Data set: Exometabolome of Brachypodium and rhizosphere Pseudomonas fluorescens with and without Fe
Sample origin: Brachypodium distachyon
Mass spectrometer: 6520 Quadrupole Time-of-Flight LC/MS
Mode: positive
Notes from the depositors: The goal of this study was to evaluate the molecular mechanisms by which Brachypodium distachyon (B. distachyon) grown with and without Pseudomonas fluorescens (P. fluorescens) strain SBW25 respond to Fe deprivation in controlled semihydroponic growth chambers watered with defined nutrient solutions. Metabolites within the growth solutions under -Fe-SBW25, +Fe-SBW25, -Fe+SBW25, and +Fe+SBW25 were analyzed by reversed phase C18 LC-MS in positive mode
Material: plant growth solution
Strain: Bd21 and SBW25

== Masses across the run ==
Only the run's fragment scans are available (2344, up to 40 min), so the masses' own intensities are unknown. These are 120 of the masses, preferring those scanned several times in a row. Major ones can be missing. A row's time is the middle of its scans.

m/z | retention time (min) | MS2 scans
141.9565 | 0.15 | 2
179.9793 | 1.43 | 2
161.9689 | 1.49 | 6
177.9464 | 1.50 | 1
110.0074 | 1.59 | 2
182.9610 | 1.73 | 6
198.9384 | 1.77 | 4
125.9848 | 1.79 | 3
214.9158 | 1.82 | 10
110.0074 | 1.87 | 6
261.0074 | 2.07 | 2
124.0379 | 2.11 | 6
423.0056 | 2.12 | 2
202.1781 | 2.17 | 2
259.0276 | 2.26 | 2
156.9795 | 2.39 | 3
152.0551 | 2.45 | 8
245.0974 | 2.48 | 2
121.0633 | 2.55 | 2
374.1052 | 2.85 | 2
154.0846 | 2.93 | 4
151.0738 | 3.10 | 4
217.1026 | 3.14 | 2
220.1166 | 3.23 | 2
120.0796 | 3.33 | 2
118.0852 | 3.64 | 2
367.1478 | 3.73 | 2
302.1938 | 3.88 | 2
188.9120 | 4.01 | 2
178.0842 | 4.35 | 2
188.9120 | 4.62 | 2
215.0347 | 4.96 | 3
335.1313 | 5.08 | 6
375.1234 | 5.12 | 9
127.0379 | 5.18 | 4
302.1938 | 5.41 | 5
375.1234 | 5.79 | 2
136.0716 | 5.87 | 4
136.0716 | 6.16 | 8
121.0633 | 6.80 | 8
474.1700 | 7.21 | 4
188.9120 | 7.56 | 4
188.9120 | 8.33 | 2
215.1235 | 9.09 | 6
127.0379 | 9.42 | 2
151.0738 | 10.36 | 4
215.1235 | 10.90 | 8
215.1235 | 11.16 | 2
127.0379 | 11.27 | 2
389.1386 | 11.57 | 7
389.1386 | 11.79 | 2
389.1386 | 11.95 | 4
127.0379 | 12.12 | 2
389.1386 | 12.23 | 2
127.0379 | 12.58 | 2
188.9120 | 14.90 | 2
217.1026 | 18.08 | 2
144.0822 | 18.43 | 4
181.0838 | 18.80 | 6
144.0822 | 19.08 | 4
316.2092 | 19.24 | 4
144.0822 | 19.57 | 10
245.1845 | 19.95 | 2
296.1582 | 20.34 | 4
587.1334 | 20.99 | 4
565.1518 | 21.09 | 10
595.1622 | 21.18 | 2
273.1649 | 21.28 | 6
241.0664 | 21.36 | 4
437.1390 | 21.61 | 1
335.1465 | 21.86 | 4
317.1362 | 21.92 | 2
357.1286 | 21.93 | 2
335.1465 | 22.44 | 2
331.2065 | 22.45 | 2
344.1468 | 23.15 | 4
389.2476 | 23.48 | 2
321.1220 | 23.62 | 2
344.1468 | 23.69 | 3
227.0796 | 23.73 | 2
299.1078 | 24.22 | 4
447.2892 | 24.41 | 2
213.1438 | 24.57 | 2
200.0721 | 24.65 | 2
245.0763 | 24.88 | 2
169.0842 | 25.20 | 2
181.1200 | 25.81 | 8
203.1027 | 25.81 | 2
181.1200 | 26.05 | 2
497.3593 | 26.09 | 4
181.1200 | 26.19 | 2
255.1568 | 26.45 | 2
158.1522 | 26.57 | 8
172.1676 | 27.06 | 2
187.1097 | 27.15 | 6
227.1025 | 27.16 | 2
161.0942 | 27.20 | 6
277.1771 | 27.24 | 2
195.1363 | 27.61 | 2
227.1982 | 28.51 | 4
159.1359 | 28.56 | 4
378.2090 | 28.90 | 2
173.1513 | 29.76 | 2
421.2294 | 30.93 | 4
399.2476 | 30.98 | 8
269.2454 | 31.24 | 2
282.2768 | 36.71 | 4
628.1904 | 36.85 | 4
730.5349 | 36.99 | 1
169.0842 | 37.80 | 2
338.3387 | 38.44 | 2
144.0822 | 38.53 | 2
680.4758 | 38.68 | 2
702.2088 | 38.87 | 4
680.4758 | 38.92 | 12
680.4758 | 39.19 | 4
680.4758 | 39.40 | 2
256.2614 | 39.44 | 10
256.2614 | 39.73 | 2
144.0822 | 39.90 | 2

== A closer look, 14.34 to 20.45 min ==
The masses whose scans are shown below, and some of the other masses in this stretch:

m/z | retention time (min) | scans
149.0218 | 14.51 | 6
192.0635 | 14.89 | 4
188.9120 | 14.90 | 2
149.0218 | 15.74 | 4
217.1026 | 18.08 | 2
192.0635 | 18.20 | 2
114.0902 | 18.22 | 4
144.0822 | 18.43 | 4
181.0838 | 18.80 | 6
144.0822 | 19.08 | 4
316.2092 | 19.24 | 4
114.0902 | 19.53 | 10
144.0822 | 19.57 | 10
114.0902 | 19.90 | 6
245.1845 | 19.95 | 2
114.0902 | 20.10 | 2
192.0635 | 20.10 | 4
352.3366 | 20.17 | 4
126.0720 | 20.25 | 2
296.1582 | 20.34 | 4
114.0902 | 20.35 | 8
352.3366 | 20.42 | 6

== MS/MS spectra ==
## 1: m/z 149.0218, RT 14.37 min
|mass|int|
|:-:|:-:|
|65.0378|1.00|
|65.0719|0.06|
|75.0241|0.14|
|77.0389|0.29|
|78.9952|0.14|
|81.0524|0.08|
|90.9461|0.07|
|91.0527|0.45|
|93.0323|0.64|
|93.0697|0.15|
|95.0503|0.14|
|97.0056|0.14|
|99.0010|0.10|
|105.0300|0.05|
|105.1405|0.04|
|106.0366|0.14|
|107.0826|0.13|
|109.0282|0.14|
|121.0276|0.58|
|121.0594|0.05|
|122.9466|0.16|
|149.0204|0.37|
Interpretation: Fragments: 121.0276 C7H5O2+, 93.0323 C6H5O+, 65.0378 C5H5+. Composition C8H5O3+; not identified further. Confidence 1.00.

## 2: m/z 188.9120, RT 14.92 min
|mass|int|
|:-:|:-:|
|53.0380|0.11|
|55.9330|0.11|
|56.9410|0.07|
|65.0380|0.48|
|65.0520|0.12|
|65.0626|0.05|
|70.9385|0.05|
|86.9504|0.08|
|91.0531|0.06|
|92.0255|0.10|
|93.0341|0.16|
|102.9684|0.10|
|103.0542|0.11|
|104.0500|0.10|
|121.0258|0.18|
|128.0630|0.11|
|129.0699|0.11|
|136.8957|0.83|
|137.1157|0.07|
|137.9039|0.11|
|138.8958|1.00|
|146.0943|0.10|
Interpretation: Reads as inorganic or metal-containing ion. A better scan would help confirm this. Confidence 0.78.

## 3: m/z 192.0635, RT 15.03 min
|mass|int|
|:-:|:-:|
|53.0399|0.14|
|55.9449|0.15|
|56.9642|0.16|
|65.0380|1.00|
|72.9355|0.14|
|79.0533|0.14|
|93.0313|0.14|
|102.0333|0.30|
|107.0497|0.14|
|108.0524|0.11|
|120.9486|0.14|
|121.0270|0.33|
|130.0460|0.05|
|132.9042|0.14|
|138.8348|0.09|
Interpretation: Fragment formulas: 121.0270 C7H5O2+, 102.0333 C7H4N+, 65.0380 C5H5+. Composition C10H10NO3+; not identified further. Confidence 0.92.

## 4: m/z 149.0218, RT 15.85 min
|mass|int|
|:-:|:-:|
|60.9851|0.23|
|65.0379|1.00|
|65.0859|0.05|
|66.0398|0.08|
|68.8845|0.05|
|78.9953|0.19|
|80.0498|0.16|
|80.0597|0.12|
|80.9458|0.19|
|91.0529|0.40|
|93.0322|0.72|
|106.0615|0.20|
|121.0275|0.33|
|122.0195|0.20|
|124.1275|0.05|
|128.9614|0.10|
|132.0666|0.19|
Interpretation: Assigned product ions: 121.0275 C7H5O2+, 93.0322 C6H5O+, 65.0379 C5H5+. Composition C8H5O3+; not identified further. Confidence 0.99.

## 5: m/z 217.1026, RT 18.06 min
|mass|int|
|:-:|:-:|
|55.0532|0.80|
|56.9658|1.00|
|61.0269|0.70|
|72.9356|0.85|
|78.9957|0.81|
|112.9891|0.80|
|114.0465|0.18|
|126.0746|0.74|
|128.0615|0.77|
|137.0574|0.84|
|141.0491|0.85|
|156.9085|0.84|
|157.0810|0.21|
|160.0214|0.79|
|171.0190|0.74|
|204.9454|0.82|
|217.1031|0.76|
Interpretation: Precursor loses C2H4O2 to 157.0810. Fragments with one fitting formula: 61.0269 C2H5O2+, 55.0532 C4H7+. No formula scored well. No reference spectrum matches.

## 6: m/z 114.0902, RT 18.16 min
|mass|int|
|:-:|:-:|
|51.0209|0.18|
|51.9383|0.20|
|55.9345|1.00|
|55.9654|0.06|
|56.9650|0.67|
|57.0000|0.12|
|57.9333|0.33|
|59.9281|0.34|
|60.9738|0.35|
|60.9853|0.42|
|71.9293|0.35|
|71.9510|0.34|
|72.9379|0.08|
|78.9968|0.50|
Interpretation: Composition C6H12NO+; not identified further. A better scan would help confirm this. Some main peaks are unassigned, so the spectrum may be mixed.

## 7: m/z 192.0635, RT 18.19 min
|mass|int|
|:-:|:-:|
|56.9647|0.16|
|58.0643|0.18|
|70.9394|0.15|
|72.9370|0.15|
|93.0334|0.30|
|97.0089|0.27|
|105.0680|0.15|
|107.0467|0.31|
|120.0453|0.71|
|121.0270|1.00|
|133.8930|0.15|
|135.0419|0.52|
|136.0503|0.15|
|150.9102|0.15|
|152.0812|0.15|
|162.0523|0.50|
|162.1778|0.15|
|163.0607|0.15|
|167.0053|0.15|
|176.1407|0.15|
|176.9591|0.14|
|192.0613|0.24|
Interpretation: Precursor loses CH2O to 162.0523. Best ion formula, uncertain: C10H10NO3+.

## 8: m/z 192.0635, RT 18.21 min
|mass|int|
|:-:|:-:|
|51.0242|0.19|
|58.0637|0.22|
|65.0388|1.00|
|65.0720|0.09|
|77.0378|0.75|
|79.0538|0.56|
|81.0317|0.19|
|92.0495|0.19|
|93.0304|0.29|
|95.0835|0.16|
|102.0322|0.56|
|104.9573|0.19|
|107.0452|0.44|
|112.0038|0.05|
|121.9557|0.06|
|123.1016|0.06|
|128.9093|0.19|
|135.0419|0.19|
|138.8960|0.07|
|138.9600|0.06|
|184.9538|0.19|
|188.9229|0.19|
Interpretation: Peaks explained: 79.0538 C6H7+, 77.0378 C6H5+, 65.0388 C5H5+. Ion C10H10NO3+, likely [M+H]+ of C10H9NO3; structure open. Confidence 0.78.
Ranked candidates for C10H9NO3 [M+H]+: 1-benzofuran-7-yl N-methylcarbamate, CNC(=O)Oc1cccc2ccoc12 0.09; NCC(=O)c1ccc2c(c1)OC=CO2 (in silico) 0.05; something else 0.86

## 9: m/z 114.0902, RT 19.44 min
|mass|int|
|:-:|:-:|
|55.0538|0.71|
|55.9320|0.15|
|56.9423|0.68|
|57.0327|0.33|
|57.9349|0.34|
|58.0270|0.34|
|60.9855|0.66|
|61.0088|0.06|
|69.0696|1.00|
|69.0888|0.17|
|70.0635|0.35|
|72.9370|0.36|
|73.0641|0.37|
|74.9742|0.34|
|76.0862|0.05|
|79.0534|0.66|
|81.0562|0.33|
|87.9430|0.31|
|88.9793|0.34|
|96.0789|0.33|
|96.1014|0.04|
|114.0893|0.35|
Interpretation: Assigned ions: 79.0534 C6H7+, 69.0696 C5H9+, 55.0538 C4H7+. Composition C6H12NO+; not identified further. Confidence 0.99.

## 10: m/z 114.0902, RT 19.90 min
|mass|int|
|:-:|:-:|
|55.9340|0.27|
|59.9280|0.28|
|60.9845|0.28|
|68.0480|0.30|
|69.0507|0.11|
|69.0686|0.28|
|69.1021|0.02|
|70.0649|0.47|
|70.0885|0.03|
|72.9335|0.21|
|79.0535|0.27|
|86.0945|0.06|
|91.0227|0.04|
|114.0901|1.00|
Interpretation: Peaks explained: 79.0535 C6H7+, 70.0649 C4H8N+, 69.0686 C5H9+, 68.0480 C4H6N+. Ion C6H12NO+, likely [M+H]+ of C6H11NO; structure open. Confidence 0.92.
Ranked candidates for C6H11NO [M+H]+: 2,4,5-trimethyl-2,5-dihydro-1,3-oxazole, CC1=NC(C)OC1C 0.08; 1-amino-2,2-dimethylcyclopropane-1-carbaldehyde, CC1(C)CC1(N)C=O 0.04; 5,6-dimethyl-3,6-dihydro-2H-1,4-oxazine, CC1=NCCOC1C 0.04; something else 0.84

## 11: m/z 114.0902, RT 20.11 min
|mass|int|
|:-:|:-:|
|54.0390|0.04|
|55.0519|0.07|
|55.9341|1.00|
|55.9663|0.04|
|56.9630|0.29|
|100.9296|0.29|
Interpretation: Reads as inorganic or metal-containing ion. Confidence 0.80.

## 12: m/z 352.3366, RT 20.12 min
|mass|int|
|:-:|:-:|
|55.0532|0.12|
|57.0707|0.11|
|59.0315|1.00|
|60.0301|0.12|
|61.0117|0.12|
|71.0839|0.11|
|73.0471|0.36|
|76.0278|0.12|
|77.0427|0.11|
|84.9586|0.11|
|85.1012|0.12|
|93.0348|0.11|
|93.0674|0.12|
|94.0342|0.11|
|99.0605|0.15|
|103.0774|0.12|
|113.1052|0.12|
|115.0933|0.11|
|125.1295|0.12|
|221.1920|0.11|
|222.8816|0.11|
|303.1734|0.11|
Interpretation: Fragments with one fitting formula: 85.1012 C6H13+, 71.0839 C5H11+, 55.0532 C4H7+. No formula scored well. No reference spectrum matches.

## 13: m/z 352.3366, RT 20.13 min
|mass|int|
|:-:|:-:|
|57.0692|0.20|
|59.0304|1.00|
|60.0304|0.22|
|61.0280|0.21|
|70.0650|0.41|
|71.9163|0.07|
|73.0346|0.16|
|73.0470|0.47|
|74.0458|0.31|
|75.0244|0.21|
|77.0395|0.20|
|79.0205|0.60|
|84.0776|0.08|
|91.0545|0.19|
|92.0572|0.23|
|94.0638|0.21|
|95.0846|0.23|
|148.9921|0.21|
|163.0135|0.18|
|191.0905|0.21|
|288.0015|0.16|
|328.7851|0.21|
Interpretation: Fragments with one fitting formula: 95.0846 C7H11+, 94.0638 C6H8N+, 70.0650 C4H8N+, 61.0280 C2H5O2+, 57.0692 C4H9+. Possible markers: 70.0650 (proline immonium). No formula scored well. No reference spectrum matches.

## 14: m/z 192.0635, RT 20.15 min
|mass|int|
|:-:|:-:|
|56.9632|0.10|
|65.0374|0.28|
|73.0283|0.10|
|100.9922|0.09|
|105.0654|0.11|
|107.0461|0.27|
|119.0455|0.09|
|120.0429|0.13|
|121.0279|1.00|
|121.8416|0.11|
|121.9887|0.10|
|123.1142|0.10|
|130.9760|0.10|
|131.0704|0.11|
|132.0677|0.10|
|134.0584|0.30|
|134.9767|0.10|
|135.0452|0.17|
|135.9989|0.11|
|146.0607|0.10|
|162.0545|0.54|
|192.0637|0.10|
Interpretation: Peaks explained: 162.0545 C9H8NO2+, 134.0584 C8H8NO+, 121.0279 C7H5O2+, 120.0429 C7H6NO+, 73.0283 C3H5O2+, 65.0374 C5H5+. Ion C10H10NO3+, likely [M+H]+ of C10H9NO3; structure open. Confidence 0.80.

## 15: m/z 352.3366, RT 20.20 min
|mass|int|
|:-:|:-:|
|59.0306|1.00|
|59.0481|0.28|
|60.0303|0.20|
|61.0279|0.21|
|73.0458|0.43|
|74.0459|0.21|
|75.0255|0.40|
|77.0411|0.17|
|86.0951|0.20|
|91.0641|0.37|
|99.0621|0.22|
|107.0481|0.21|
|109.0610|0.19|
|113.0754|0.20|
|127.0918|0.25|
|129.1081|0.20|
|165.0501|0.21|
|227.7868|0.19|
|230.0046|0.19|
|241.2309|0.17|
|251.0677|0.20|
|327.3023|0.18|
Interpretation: Fragments with one fitting formula: 86.0951 C5H12N+, 61.0279 C2H5O2+, 59.0481 C3H7O+. Possible markers: 86.0951 (leucine or isoleucine immonium). No formula scored well. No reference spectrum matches.

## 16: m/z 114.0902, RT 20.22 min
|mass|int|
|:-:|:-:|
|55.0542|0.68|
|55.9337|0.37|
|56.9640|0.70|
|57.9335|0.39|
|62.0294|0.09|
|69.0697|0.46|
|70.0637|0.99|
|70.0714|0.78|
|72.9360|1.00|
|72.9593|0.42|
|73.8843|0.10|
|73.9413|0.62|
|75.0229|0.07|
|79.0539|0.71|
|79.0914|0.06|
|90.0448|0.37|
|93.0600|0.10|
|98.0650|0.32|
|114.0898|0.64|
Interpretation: Precursor loses H2O + NH3 to 79.0539, CH3NO to 69.0697. Fragment formulas: 79.0539 C6H7+, 70.0637 C4H8N+, 69.0697 C5H9+, 55.0542 C4H7+. Ion C6H12NO+, likely [M+H]+ of C6H11NO; structure open. Some main peaks are unassigned, so the spectrum may be mixed.

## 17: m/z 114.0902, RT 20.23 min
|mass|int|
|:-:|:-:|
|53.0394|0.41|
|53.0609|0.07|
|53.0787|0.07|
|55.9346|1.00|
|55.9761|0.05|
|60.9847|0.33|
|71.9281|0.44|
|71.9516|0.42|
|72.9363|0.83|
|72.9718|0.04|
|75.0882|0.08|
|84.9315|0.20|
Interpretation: Reads as inorganic or metal-containing ion. Confidence 0.80.

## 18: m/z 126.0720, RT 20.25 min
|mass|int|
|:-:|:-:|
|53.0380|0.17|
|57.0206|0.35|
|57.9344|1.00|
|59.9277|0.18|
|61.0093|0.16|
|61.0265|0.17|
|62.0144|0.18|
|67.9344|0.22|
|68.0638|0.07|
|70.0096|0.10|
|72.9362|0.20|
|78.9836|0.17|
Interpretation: Reads as inorganic or metal-containing ion. A better scan would help confirm this. Confidence 0.57.

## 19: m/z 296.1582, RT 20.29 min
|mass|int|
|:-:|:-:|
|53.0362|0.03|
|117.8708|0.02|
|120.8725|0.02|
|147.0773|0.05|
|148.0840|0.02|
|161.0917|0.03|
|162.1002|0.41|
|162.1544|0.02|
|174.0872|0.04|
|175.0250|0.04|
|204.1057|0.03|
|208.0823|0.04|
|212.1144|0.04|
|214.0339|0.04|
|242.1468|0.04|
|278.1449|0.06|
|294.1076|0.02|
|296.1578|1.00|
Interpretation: Ion C14H22N3O4+, likely [M+H]+ of C14H21N3O4; structure open. A better scan would help confirm this. Confidence 0.75.
Ranked candidates for C14H21N3O4 [M+H]+: Cc1cc2nc(N)n(CC(O)C(O)C(O)CO)c2cc1C (in silico) 0.17; something else 0.83

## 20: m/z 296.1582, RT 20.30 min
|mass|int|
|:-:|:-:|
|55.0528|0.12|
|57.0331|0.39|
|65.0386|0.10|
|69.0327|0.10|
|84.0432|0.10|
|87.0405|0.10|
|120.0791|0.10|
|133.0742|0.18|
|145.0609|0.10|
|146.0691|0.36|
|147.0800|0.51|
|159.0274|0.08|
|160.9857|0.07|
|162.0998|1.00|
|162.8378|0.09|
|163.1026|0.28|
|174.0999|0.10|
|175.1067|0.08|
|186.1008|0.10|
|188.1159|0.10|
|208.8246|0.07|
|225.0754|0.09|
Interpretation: Ion C14H22N3O4+, likely [M+H]+ of C14H21N3O4; structure open. A better scan would help confirm this. Confidence 0.75.
Ranked candidates for C14H21N3O4 [M+H]+: Cc1cc2nc(N)n(CC(O)C(O)C(O)CO)c2cc1C (in silico) 0.17; something else 0.83

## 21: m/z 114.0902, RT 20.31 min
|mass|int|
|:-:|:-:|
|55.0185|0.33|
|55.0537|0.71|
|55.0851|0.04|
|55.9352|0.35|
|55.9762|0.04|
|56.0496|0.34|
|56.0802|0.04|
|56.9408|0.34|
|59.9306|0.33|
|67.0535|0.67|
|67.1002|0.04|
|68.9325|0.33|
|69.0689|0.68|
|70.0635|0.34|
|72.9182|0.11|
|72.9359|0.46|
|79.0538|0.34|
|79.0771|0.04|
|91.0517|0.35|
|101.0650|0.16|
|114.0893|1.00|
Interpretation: Precursor loses H2O + NH3 to 79.0538, CH3NO to 69.0689. Peaks explained: 79.0538 C6H7+, 70.0635 C4H8N+, 69.0689 C5H9+, 67.0535 C5H7+, 56.0496 C3H6N+, 55.0537 C4H7+. Ion C6H12NO+, likely [M+H]+ of C6H11NO; structure open. Confidence 0.89.
Ranked candidates for C6H11NO [M+H]+: Caprolactam, OC1=NCCCCC1 0.19; 1-azaspiro[3.3]heptan-7-ol, OC1CCC12CCN2 0.05; 2-prop-2-enylazetidin-3-ol, C=CCC1NCC1O 0.04; something else 0.72

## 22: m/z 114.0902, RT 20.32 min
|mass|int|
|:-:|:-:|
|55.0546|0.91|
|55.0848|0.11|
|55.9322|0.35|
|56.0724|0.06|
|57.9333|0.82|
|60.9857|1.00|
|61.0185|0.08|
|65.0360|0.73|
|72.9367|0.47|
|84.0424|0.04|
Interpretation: Composition C6H12NO+; not identified further. A better scan would help confirm this. Some main peaks are unassigned, so the spectrum may be mixed.

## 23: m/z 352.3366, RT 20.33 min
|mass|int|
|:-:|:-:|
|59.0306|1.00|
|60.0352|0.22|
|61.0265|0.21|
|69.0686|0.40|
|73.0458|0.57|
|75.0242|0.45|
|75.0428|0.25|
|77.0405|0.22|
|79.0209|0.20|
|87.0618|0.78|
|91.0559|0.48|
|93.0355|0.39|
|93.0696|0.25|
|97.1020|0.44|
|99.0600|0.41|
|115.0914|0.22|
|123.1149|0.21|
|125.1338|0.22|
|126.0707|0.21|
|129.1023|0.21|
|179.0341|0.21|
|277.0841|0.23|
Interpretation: Fragments with one fitting formula: 93.0696 C7H9+, 75.0428 C3H7O2+, 69.0686 C5H9+. No formula scored well. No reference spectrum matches.

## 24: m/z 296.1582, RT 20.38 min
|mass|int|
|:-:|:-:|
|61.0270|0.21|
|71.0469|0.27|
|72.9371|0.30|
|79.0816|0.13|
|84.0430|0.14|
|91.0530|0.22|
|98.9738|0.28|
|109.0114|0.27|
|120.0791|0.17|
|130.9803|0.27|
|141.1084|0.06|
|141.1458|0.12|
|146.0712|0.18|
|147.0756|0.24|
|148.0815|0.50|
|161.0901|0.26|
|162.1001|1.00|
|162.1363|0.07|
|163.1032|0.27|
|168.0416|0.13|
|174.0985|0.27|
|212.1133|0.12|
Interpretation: Composition C14H22N3O4+; not identified further. A better scan would help confirm this.

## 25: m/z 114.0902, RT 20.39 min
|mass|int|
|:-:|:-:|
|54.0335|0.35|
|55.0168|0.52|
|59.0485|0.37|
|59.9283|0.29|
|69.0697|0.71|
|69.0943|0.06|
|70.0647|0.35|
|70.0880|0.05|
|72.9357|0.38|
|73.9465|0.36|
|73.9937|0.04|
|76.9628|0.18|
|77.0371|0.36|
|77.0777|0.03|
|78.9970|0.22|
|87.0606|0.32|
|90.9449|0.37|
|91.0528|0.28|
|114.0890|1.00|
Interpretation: Precursor loses CH3NO to 69.0697, C3H9N to 55.0168. Fragments: 70.0647 C4H8N+, 69.0697 C5H9+, 59.0485 C3H7O+, 55.0168 C3H3O+, 54.0335 C3H4N+. Ion C6H12NO+, likely [M+H]+ of C6H11NO; structure open.

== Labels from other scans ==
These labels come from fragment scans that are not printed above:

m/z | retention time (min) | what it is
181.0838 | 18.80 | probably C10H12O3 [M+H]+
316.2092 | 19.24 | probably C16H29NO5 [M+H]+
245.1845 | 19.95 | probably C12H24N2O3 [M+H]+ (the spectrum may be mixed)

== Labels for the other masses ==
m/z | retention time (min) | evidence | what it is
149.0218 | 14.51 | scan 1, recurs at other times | C8H5O3+ (perhaps background, or a peak's tail)
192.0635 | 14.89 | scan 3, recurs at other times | C10H10NO3+ (perhaps background, or a peak's tail)
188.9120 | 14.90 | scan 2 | probably an inorganic or metal-containing ion
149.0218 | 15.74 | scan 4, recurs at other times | C8H5O3+ (perhaps background, or a peak's tail)
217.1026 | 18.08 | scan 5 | unknown
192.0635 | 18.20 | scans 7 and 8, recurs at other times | probably C10H9NO3 [M+H]+ (perhaps background, or a peak's tail)
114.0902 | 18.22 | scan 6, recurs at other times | probably C6H12NO+ (the spectrum may be mixed) (perhaps background, or a peak's tail)
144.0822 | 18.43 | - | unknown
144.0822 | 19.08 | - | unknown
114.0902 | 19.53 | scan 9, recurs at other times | C6H12NO+ (perhaps background, or a peak's tail)
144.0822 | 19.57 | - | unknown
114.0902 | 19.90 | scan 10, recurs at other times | probably C6H11NO [M+H]+ (perhaps background, or a peak's tail)
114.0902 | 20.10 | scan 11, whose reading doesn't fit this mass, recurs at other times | unknown (perhaps background, or a peak's tail)
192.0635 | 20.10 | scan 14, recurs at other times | probably C10H9NO3 [M+H]+ (perhaps background, or a peak's tail)
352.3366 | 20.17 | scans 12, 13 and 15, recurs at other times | unknown (perhaps background, or a peak's tail)
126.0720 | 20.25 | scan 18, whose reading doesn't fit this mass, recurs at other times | unknown (perhaps background, or a peak's tail)
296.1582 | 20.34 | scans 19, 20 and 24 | probably C14H21N3O4 [M+H]+
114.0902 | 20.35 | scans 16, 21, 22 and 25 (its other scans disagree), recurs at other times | probably C6H11NO [M+H]+ (the spectrum may be mixed) (perhaps background, or a peak's tail)
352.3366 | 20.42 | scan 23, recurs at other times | unknown (perhaps background, or a peak's tail)